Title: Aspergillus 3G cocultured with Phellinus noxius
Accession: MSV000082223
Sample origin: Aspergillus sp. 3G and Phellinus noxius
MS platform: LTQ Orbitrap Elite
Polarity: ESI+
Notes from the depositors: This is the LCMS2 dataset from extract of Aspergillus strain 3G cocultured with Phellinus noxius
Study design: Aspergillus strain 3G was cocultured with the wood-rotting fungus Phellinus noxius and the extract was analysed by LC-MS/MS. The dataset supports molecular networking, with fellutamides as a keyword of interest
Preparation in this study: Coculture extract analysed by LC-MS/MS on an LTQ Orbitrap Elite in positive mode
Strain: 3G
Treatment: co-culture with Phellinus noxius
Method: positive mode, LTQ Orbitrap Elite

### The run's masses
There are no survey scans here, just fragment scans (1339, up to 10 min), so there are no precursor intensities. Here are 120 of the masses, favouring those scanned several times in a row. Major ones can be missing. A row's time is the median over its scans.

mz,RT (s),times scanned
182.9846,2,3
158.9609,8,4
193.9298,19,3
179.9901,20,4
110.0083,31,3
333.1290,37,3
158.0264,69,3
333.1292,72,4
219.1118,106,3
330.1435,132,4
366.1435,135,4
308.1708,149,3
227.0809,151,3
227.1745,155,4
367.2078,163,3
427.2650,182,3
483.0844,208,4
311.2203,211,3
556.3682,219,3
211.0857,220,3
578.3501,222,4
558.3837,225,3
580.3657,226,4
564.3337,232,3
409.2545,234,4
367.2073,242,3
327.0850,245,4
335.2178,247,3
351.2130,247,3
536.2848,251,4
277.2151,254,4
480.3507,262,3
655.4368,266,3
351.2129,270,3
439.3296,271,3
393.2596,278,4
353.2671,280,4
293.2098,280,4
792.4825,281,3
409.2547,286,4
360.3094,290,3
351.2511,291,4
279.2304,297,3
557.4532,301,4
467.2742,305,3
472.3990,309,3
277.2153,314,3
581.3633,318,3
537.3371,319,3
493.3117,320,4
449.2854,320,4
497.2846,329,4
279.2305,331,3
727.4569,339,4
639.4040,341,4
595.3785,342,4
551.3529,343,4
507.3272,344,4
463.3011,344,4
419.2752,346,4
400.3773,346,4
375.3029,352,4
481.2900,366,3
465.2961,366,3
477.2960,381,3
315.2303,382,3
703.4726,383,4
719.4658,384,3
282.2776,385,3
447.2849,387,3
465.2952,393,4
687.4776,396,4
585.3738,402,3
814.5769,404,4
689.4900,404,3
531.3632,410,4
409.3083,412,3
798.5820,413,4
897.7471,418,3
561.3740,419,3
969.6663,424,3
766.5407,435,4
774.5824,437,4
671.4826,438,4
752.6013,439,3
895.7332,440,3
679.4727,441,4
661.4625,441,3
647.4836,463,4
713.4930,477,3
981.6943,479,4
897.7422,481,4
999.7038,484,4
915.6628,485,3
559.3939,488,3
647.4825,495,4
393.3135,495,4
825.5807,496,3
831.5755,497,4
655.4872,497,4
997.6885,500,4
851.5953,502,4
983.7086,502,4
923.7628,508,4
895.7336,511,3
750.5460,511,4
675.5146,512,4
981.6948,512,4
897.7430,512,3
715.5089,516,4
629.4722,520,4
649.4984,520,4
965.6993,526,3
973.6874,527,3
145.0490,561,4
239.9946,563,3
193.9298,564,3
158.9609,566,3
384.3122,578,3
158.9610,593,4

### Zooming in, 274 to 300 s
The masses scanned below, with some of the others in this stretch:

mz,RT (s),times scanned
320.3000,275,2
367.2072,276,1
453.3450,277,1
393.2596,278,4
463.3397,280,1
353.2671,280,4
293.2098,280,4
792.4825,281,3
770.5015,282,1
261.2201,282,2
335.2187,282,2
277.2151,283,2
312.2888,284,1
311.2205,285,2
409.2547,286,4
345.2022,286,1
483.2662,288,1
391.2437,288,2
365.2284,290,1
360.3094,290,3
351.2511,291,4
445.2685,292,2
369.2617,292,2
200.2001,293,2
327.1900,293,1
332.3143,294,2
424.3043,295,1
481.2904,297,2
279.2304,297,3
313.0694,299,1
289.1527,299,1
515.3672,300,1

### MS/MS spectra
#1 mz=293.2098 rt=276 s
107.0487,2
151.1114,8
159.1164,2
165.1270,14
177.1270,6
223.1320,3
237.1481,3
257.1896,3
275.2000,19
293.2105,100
The ion is C18H29O3+. Estimated probability 1.00.
Peaks:
293.2105 = C18H29O3+ (precursor)
275.2000 = C18H27O2+ (H2O lost)
257.1896 = C18H25O+ (2 H2O lost)
237.1481 = C14H21O3+ (C4H8 lost)
223.1320 = C13H19O3+ (C5H10 lost)
177.1270 = C12H17O+
165.1270 = C11H17O+
159.1164 = C12H15+
151.1114 = C10H15O+
107.0487 = C7H7O+

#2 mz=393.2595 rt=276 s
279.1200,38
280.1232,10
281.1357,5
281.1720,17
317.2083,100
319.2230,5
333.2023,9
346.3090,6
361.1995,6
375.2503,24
Likely formula C21H38O5 ([M+Na]+, ion C21H38NaO5+). This scan alone may not settle the call. Estimated probability 0.77.
Possible structures for C21H38O5 [M+Na]+ (probability):
10% CCCC1OC(=O)C(C)C(O)C(C)CC(C)CCC(=O)C(C)C(O)C1C
3% CCC1OC(=O)C(C)C(O)C(C)CC(C)CC(C)C(=O)C(C)C(O)C1C
87% none of these
Peaks:
375.2503 = C21H36NaO4+ (H2O lost)
333.2023 = C18H30NaO4+ (C3H8O lost)
319.2230 = C18H32NaO3+ (C3H6O2 lost)
317.2083 = C18H30NaO3+ (C3H8O2 lost)
281.1720 = C14H26NaO4+
281.1357 = C13H22NaO5+
279.1200 = C13H20NaO5+

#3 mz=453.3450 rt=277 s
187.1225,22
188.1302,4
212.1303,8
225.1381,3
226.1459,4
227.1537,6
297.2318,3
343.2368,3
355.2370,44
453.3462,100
Formula only (level 4): C29H44N2O2, [M+H]+.
Peaks:
453.3462 = C29H45N2O2+ (precursor)
355.2370 = C22H31N2O2+ (C7H14 lost)
343.2368 = C21H31N2O2+
297.2318 = C20H29N2+
227.1537 = C15H19N2+
225.1381 = C15H17N2+
212.1303 = C14H16N2+•
187.1225 = C12H15N2+

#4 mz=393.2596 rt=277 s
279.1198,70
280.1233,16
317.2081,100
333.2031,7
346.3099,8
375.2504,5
Likely formula C21H38O5 ([M+Na]+, ion C21H38NaO5+). This scan alone may not settle the call. Estimated probability 0.77.
Possible structures for C21H38O5 [M+Na]+ (probability):
10% CCCC1OC(=O)C(C)C(O)C(C)CC(C)CCC(=O)C(C)C(O)C1C
3% CCC1OC(=O)C(C)C(O)C(C)CC(C)CC(C)C(=O)C(C)C(O)C1C
87% none of these
Peaks:
375.2504 = C21H36NaO4+ (H2O lost)
333.2031 = C18H30NaO4+ (C3H8O lost)
317.2081 = C18H30NaO3+ (C3H8O2 lost)
279.1198 = C13H20NaO5+

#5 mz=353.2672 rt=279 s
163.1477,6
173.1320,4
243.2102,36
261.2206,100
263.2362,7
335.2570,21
Likely formula C21H36O4 ([M+H]+, ion C21H37O4+). Estimated probability 0.91. Likely class: Glycerolipids.
Peaks:
335.2570 = C21H35O3+ (H2O lost)
263.2362 = C18H31O+ (C3H6O3 lost)
261.2206 = C18H29O+ (C3H8O3 lost)
243.2102 = C18H27+
173.1320 = C13H17+
163.1477 = C12H19+

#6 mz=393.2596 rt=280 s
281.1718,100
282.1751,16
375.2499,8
Likely formula C21H38O5 ([M+Na]+, ion C21H38NaO5+). Estimated probability 0.82.
Possible structures for C21H38O5 [M+Na]+ (probability):
13% CCCC1OC(=O)C(C)C(O)C(C)CC(C)CCC(=O)C(C)C(O)C1C
4% CCC1OC(=O)C(C)C(O)C(C)CC(C)CC(C)C(=O)C(C)C(O)C1C
83% none of these
Peaks:
375.2499 = C21H36NaO4+ (H2O lost)
281.1718 = C14H26NaO4+

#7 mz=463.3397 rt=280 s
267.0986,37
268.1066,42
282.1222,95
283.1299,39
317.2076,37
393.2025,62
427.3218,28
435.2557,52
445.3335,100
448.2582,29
Tentative composition C28H47O5+. Much of the strong signal is not assigned to this ion.

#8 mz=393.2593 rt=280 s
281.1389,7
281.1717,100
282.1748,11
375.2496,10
Likely formula C21H38O5 ([M+Na]+, ion C21H38NaO5+). Estimated probability 0.82.
Possible structures for C21H38O5 [M+Na]+ (probability):
13% CCCC1OC(=O)C(C)C(O)C(C)CC(C)CCC(=O)C(C)C(O)C1C
4% CCC1OC(=O)C(C)C(O)C(C)CC(C)CC(C)C(=O)C(C)C(O)C1C
83% none of these
Peaks:
375.2496 = C21H36NaO4+ (H2O lost)
281.1717 = C14H26NaO4+

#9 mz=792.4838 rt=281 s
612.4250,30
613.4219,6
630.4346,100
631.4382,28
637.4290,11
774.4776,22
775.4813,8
Likely formula C41H71NO12 ([M+Na]+, ion C41H71NNaO12+). Estimated probability 0.81.
Possible structures for C41H71NO12 [M+Na]+ (probability):
21% Burnettramic acid A, CC(CCCCCCCCCC=CCC(O)CCCC(O)CCCCCOC1OC(CO)C(O)C(O)C1O)CC(C)C(O)=C1C(=O)C2CC(O)CN2C1=O
4% CC(CCCCCCCC=CCC(O)CCCC(O)CCCCCCCOC1OC(CO)C(O)C(O)C1O)CC(C)C(O)=C1C(=O)C2CC(O)CN2C1=O
3% CC(CCCCCCCCC=CCC(O)CCCC(O)CCCCCCCOC1OC(CO)C(O)C(O)C1O)C(C)C(O)=C1C(=O)C2CC(O)CN2C1=O
72% none of these
Peaks:
774.4776 = C41H69NNaO11+ (H2O lost)

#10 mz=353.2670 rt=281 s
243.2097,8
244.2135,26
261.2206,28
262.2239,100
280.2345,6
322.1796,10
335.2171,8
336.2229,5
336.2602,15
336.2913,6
Tentative composition C21H37O4+. Much of the strong signal is not assigned to this ion.

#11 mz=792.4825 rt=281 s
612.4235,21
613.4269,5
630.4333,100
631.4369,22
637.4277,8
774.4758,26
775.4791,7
Likely formula C41H71NO12 ([M+Na]+, ion C41H71NNaO12+). Estimated probability 0.81.
Possible structures for C41H71NO12 [M+Na]+ (probability):
21% Burnettramic acid A, CC(CCCCCCCCCC=CCC(O)CCCC(O)CCCCCOC1OC(CO)C(O)C(O)C1O)CC(C)C(O)=C1C(=O)C2CC(O)CN2C1=O
4% CC(CCCCCCCC=CCC(O)CCCC(O)CCCCCCCOC1OC(CO)C(O)C(O)C1O)CC(C)C(O)=C1C(=O)C2CC(O)CN2C1=O
3% CC(CCCCCCCCC=CCC(O)CCCC(O)CCCCCCCOC1OC(CO)C(O)C(O)C1O)C(C)C(O)=C1C(=O)C2CC(O)CN2C1=O
72% none of these
Peaks:
774.4758 = C41H69NNaO11+ (H2O lost)
637.4277 = C34H62NaO9+
630.4333 = C35H61NNaO7+
612.4235 = C35H59NNaO6+

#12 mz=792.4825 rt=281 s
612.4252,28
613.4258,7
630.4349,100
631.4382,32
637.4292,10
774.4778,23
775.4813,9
Likely formula C41H71NO12 ([M+Na]+, ion C41H71NNaO12+). Estimated probability 0.81.
Possible structures for C41H71NO12 [M+Na]+ (probability):
21% Burnettramic acid A, CC(CCCCCCCCCC=CCC(O)CCCC(O)CCCCCOC1OC(CO)C(O)C(O)C1O)CC(C)C(O)=C1C(=O)C2CC(O)CN2C1=O
4% CC(CCCCCCCC=CCC(O)CCCC(O)CCCCCCCOC1OC(CO)C(O)C(O)C1O)CC(C)C(O)=C1C(=O)C2CC(O)CN2C1=O
3% CC(CCCCCCCCC=CCC(O)CCCC(O)CCCCCCCOC1OC(CO)C(O)C(O)C1O)C(C)C(O)=C1C(=O)C2CC(O)CN2C1=O
72% none of these

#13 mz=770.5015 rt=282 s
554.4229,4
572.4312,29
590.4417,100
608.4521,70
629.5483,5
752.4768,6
Appears at about the same time as scan 9, and together they fit one molecule, C41H71NO12, as [M+Na]+ there and [M+H]+ here. The ion is then C41H72NO12+.
Peaks:
608.4521 = C35H62NO7+
590.4417 = C35H60NO6+
572.4312 = C35H58NO5+

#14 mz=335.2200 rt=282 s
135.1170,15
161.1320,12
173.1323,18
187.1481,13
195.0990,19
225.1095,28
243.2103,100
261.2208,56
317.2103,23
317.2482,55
Likely formula C20H30O4 ([M+H]+, ion C20H31O4+). Estimated probability 0.85.
Peaks:
317.2103 = C20H29O3+ (H2O lost)
261.2208 = C18H29O+ (C2H2O3 lost)
243.2103 = C18H27+ (C2H4O4 lost)
187.1481 = C14H19+
173.1323 = C13H17+
161.1320 = C12H17+
135.1170 = C10H15+

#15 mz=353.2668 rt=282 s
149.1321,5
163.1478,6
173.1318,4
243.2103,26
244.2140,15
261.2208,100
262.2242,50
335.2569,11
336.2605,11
Likely formula C21H36O4 ([M+H]+, ion C21H37O4+). Estimated probability 0.95. Likely class: Fatty Acyls.
Peaks:
335.2569 = C21H35O3+ (H2O lost)
261.2208 = C18H29O+ (C3H8O3 lost)
243.2103 = C18H27+
173.1318 = C13H17+
163.1478 = C12H19+
149.1321 = C11H17+

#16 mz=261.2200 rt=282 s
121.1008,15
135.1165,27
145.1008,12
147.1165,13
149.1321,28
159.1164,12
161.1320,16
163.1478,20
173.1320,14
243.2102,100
The ion is C18H29O+. Possibly formed in the source. Estimated probability 1.00.
Peaks:
243.2102 = C18H27+ (H2O lost)
173.1320 = C13H17+ (C5H12O lost)
163.1478 = C12H19+ (C6H10O lost)
161.1320 = C12H17+
159.1164 = C12H15+
149.1321 = C11H17+
147.1165 = C11H15+
145.1008 = C11H13+
135.1165 = C10H15+
121.1008 = C9H13+

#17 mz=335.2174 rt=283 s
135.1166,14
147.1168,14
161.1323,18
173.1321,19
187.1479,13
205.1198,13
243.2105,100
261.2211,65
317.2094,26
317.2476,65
Tentative composition C18H32NaO4+. Estimated probability 0.57.
Peaks:
261.2211 = C18H29O+
243.2105 = C18H27+
205.1198 = C11H18NaO2+
173.1321 = C13H17+
161.1323 = C12H17+
147.1168 = C11H15+
135.1166 = C10H15+

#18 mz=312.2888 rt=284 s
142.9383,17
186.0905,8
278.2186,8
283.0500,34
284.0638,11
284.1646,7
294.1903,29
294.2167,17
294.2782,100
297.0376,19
Tentative composition C19H38NO2+. Much of the strong signal is not assigned to this ion.

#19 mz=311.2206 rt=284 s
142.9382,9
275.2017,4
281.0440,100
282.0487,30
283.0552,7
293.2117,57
Tentative composition C18H31O4+. Another ion of the same compound would help confirm this. Much of the strong signal is not assigned to this ion.

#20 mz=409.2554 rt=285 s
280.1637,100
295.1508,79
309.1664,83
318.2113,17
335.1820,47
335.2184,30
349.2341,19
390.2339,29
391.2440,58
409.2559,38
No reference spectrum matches. Tentative formulas, best first: C21H38NaO6+, score 0.23.

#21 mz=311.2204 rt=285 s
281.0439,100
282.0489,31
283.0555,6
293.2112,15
The ion is C18H31O4+. Another ion of the same compound would help confirm this. Much of the strong signal is not assigned to this ion.

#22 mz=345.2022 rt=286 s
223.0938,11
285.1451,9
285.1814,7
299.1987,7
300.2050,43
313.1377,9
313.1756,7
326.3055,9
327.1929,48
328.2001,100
Tentative composition C19H30NaO4+. Estimated probability 0.78.
Peaks:
328.2001 = C19H29NaO3+•
327.1929 = C19H28NaO3+ (H2O lost)
300.2050 = C18H29NaO2+•
299.1987 = C18H28NaO2+ (CH2O2 lost)
285.1814 = C17H26NaO2+ (C2H4O2 lost)
285.1451 = C16H22NaO3+ (C3H8O lost)
223.0938 = C10H16NaO4+

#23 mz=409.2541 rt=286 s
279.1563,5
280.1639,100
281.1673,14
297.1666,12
Tentative composition C21H38NaO6+. Estimated probability 0.51.
Peaks:
297.1666 = C14H26NaO5+
279.1563 = C14H24NaO4+

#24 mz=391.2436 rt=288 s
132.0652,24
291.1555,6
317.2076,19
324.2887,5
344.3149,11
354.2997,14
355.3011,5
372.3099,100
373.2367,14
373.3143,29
Tentative composition C21H36NaO5+. Another ion of the same compound would help confirm this. Much of the strong signal is not assigned to this ion.

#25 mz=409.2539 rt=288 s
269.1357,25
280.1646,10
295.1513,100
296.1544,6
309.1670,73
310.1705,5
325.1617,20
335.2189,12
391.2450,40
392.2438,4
Tentative composition C21H38NaO6+. Estimated probability 0.69.
Peaks:
391.2450 = C21H36NaO5+ (H2O lost)
335.2189 = C18H32NaO4+ (C3H6O2 lost)
325.1617 = C15H26NaO6+ (C6H12 lost)
309.1670 = C15H26NaO5+
295.1513 = C14H24NaO5+
269.1357 = C12H22NaO5+

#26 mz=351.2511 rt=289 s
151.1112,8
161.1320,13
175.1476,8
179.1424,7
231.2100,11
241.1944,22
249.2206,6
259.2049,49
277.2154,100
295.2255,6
The ion is C21H35O4+. Estimated probability 0.99.
Peaks:
295.2255 = C18H31O3+ (C3H4O lost)
277.2154 = C18H29O2+ (C3H6O2 lost)
259.2049 = C18H27O+ (C3H8O3 lost)
249.2206 = C17H29O+
241.1944 = C18H25+
231.2100 = C17H27+
179.1424 = C12H19O+
175.1476 = C13H19+
161.1320 = C12H17+
151.1112 = C10H15O+

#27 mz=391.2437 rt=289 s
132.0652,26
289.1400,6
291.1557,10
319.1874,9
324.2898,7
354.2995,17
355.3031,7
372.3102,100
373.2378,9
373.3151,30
Tentative composition C21H36NaO5+. Another ion of the same compound would help confirm this. Much of the strong signal is not assigned to this ion.

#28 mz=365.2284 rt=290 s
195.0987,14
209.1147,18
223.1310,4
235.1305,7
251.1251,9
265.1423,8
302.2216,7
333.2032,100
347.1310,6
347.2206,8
Tentative composition C19H34NaO5+. Estimated probability 0.57.
Peaks:
333.2032 = C18H30NaO4+ (CH4O lost)
251.1251 = C12H20NaO4+
235.1305 = C12H20NaO3+
223.1310 = C11H20NaO3+
209.1147 = C10H18NaO3+
195.0987 = C9H16NaO3+

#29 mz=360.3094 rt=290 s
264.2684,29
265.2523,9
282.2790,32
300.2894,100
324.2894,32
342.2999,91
[M+H]+ of C20H41NO4. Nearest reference: Cer 20:0;O3; the fit is partial. Belongs to ceramide.
Peaks:
342.2999 = C20H40NO3+ (H2O lost)
324.2894 = C20H38NO2+ (2 H2O lost)
300.2894 = C18H38NO2+ (C2H4O2 lost)
282.2790 = C18H36NO+ (C2H6O3 lost)
265.2523 = C18H33O+
264.2684 = C18H34N+

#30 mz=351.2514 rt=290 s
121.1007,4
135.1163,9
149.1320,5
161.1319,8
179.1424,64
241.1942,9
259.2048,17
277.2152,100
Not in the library, but it fragments like FA 18:3;O offset by +56.0262 = +C3H4O. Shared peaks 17, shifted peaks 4. Ion C21H35O4+, neutral C21H34O4. Treat the relationship as a lead only.
Peaks:
277.2152 = C18H29O2+ (C3H6O2 lost)
259.2048 = C18H27O+ (C3H8O3 lost)
241.1942 = C18H25+
179.1424 = C12H19O+
161.1319 = C12H17+
149.1320 = C11H17+
135.1163 = C10H15+
121.1007 = C9H13+

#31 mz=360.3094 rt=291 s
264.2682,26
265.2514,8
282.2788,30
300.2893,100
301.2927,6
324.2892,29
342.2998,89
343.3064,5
C20H41NO4, [M+H]+: Cer 20:0;O3 or an isomer (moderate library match). Class: ceramide.
Peaks:
342.2998 = C20H40NO3+ (H2O lost)
324.2892 = C20H38NO2+ (2 H2O lost)
300.2893 = C18H38NO2+ (C2H4O2 lost)
282.2788 = C18H36NO+ (C2H6O3 lost)
265.2514 = C18H33O+
264.2682 = C18H34N+

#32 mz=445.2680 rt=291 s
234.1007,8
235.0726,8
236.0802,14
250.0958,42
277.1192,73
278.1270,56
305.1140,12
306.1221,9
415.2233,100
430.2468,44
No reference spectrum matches. Tentative formulas, best first: C23H42O6P+, score 0.17.

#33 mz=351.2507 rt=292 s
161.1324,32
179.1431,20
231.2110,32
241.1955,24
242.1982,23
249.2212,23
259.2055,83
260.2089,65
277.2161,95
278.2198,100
Tentative composition C21H35O4+. Estimated probability 0.58.
Peaks:
277.2161 = C18H29O2+ (C3H6O2 lost)
259.2055 = C18H27O+ (C3H8O3 lost)
249.2212 = C17H29O+
241.1955 = C18H25+
231.2110 = C17H27+
179.1431 = C12H19O+
161.1324 = C12H17+

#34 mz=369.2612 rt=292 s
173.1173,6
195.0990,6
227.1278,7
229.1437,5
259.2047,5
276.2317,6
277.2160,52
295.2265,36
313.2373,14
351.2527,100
A weak lead: MG 18:3;O, C21H36O5, [M+H]+. Estimated probability 0.55.
Peaks:
351.2527 = C21H35O4+ (H2O lost)
313.2373 = C18H33O4+ (C3H4O lost)
295.2265 = C18H31O3+ (C3H6O2 lost)
277.2160 = C18H29O2+ (C3H8O3 lost)
259.2047 = C18H27O+
229.1437 = C12H21O4+
227.1278 = C12H19O4+
173.1173 = C9H17O3+

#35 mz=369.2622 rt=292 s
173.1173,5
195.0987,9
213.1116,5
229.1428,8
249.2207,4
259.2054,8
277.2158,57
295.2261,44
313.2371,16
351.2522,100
Likely formula C21H36O5 ([M+H]+, ion C21H37O5+). Estimated probability 0.75.
Peaks:
351.2522 = C21H35O4+ (H2O lost)
313.2371 = C18H33O4+ (C3H4O lost)
295.2261 = C18H31O3+ (C3H6O2 lost)
277.2158 = C18H29O2+ (C3H8O3 lost)
259.2054 = C18H27O+
249.2207 = C17H29O+
229.1428 = C12H21O4+
213.1116 = C11H17O4+
173.1173 = C9H17O3+

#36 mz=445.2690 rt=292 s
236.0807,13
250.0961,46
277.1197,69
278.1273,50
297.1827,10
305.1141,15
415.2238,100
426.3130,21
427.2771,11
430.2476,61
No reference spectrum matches. Tentative formulas, best first: C23H42O6P+, score 0.67; C25H42KO4+, score 0.13. The first would be C23H41O6P as [M+H]+. If C23H42O6P+: fragments: 415.2238 C21H36O6P+, 305.1141 C13H22O6P+, 297.1827 C13H30O5P+, 277.1197 C12H22O5P+.

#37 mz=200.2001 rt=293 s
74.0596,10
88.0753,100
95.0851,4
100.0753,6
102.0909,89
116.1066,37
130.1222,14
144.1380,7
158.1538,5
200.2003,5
Likely Dodecanamide, CCCCCCCCCCCC(N)=O or a close isomer (C12H25NO, [M+H]+). Estimated probability 0.82. Likely class: Fatty Acyls.
Peaks:
200.2003 = C12H26NO+ (precursor)
158.1538 = C9H20NO+ (C3H6 lost)
144.1380 = C8H18NO+ (C4H8 lost)
130.1222 = C7H16NO+ (C5H10 lost)
116.1066 = C6H14NO+ (C6H12 lost)
102.0909 = C5H12NO+ (C7H14 lost)
100.0753 = C5H10NO+
95.0851 = C7H11+
88.0753 = C4H10NO+
74.0596 = C3H8NO+

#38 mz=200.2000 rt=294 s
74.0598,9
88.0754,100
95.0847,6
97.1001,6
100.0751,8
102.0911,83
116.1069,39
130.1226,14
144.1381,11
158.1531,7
Likely Dodecanamide, CCCCCCCCCCCC(N)=O or a close isomer (C12H25NO, [M+H]+). Estimated probability 0.82. Likely class: Fatty Acyls.
Peaks:
158.1531 = C9H20NO+ (C3H6 lost)
144.1381 = C8H18NO+ (C4H8 lost)
130.1226 = C7H16NO+ (C5H10 lost)
116.1069 = C6H14NO+ (C6H12 lost)
102.0911 = C5H12NO+ (C7H14 lost)
100.0751 = C5H10NO+
97.1001 = C7H13+
95.0847 = C7H11+
88.0754 = C4H10NO+
74.0598 = C3H8NO+

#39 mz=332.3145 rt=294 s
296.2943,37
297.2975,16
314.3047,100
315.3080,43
Likely formula C19H41NO3 ([M+H]+, ion C19H42NO3+). Estimated probability 0.90.
Peaks:
314.3047 = C19H40NO2+ (H2O lost)
296.2943 = C19H38NO+ (2 H2O lost)

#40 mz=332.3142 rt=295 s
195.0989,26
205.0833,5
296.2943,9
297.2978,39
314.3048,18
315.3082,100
Tentative composition C19H42NO3+. This spectrum alone may not be enough to confirm it. Much of the strong signal is not assigned to this ion.

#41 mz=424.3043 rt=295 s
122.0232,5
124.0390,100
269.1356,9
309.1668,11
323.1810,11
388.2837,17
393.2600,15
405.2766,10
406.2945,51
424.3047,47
Likely formula C24H41NO5 ([M+H]+, ion C24H42NO5+). Estimated probability 0.75.
Peaks:
424.3047 = C24H42NO5+ (precursor)
406.2945 = C24H40NO4+ (H2O lost)
388.2837 = C24H38NO3+ (2 H2O lost)
124.0390 = C6H6NO2+
122.0232 = C6H4NO2+

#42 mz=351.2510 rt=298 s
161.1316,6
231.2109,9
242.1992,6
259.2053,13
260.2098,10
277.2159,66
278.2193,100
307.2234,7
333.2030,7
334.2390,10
Appears at about the same time as scan 34, and the two masses fit one molecule, C21H36O5, as [M+H]+ there and [M+H-H2O]+ here. That would make the ion C21H35O4+.

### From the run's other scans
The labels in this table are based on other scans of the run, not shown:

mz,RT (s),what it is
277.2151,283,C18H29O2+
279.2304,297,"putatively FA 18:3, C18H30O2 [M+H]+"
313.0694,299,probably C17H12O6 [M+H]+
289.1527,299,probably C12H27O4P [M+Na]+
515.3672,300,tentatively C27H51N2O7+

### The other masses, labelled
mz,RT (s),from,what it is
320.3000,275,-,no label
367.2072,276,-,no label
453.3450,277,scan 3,probably C29H44N2O2 [M+H]+
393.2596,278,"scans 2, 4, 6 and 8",probably C21H38O5 [M+Na]+
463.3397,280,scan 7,tentatively C28H47O5+ (the spectrum may be mixed)
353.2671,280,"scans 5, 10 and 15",probably C21H36O4 [M+H]+
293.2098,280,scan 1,C18H29O3+
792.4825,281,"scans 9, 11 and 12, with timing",probably [M+Na]+ of the molecule that gives 770.5015 (C41H71NO12)
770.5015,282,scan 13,probably C41H71NO12 [M+H]+
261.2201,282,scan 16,C18H29O+
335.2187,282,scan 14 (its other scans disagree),probably C20H30O4 [M+H]+
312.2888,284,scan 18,tentatively C19H38NO2+ (the spectrum may be mixed)
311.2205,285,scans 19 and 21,tentatively C18H31O4+ (the spectrum may be mixed)
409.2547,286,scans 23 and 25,tentatively C21H38NaO6+
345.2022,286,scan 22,tentatively C19H30NaO4+
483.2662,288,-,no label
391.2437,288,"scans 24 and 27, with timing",probably [M+Na]+ of the molecule that gives 369.2617 (tentatively MG 18:3;O)
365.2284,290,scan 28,tentatively C19H34NaO5+
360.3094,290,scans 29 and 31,"tentatively Cer 20:0;O3 or an isomer, C20H41NO4 [M+H]+"
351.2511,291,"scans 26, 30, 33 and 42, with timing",probably [M+H-H2O]+ of the molecule that gives 369.2617 (tentatively MG 18:3;O)
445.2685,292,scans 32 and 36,no label
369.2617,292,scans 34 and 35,"tentatively MG 18:3;O, C21H36O5 [M+H]+"
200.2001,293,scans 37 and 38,"likely Dodecanamide or an isomer, C12H25NO [M+H]+, usually a lab contaminant"
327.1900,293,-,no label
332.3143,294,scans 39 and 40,probably C19H41NO3 [M+H]+
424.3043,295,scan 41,probably C24H41NO5 [M+H]+
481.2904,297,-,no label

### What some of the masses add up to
- At 282 s, 2 masses probably come from one molecule, C41H71NO12: 770.5015 [M+H]+ and 792.4825 [M+Na]+.
- At 292 s, 3 masses probably come from one molecule, tentatively MG 18:3;O (C21H36O5): 369.2617 [M+H]+, 391.2437 [M+Na]+ and 351.2511 [M+H-H2O]+.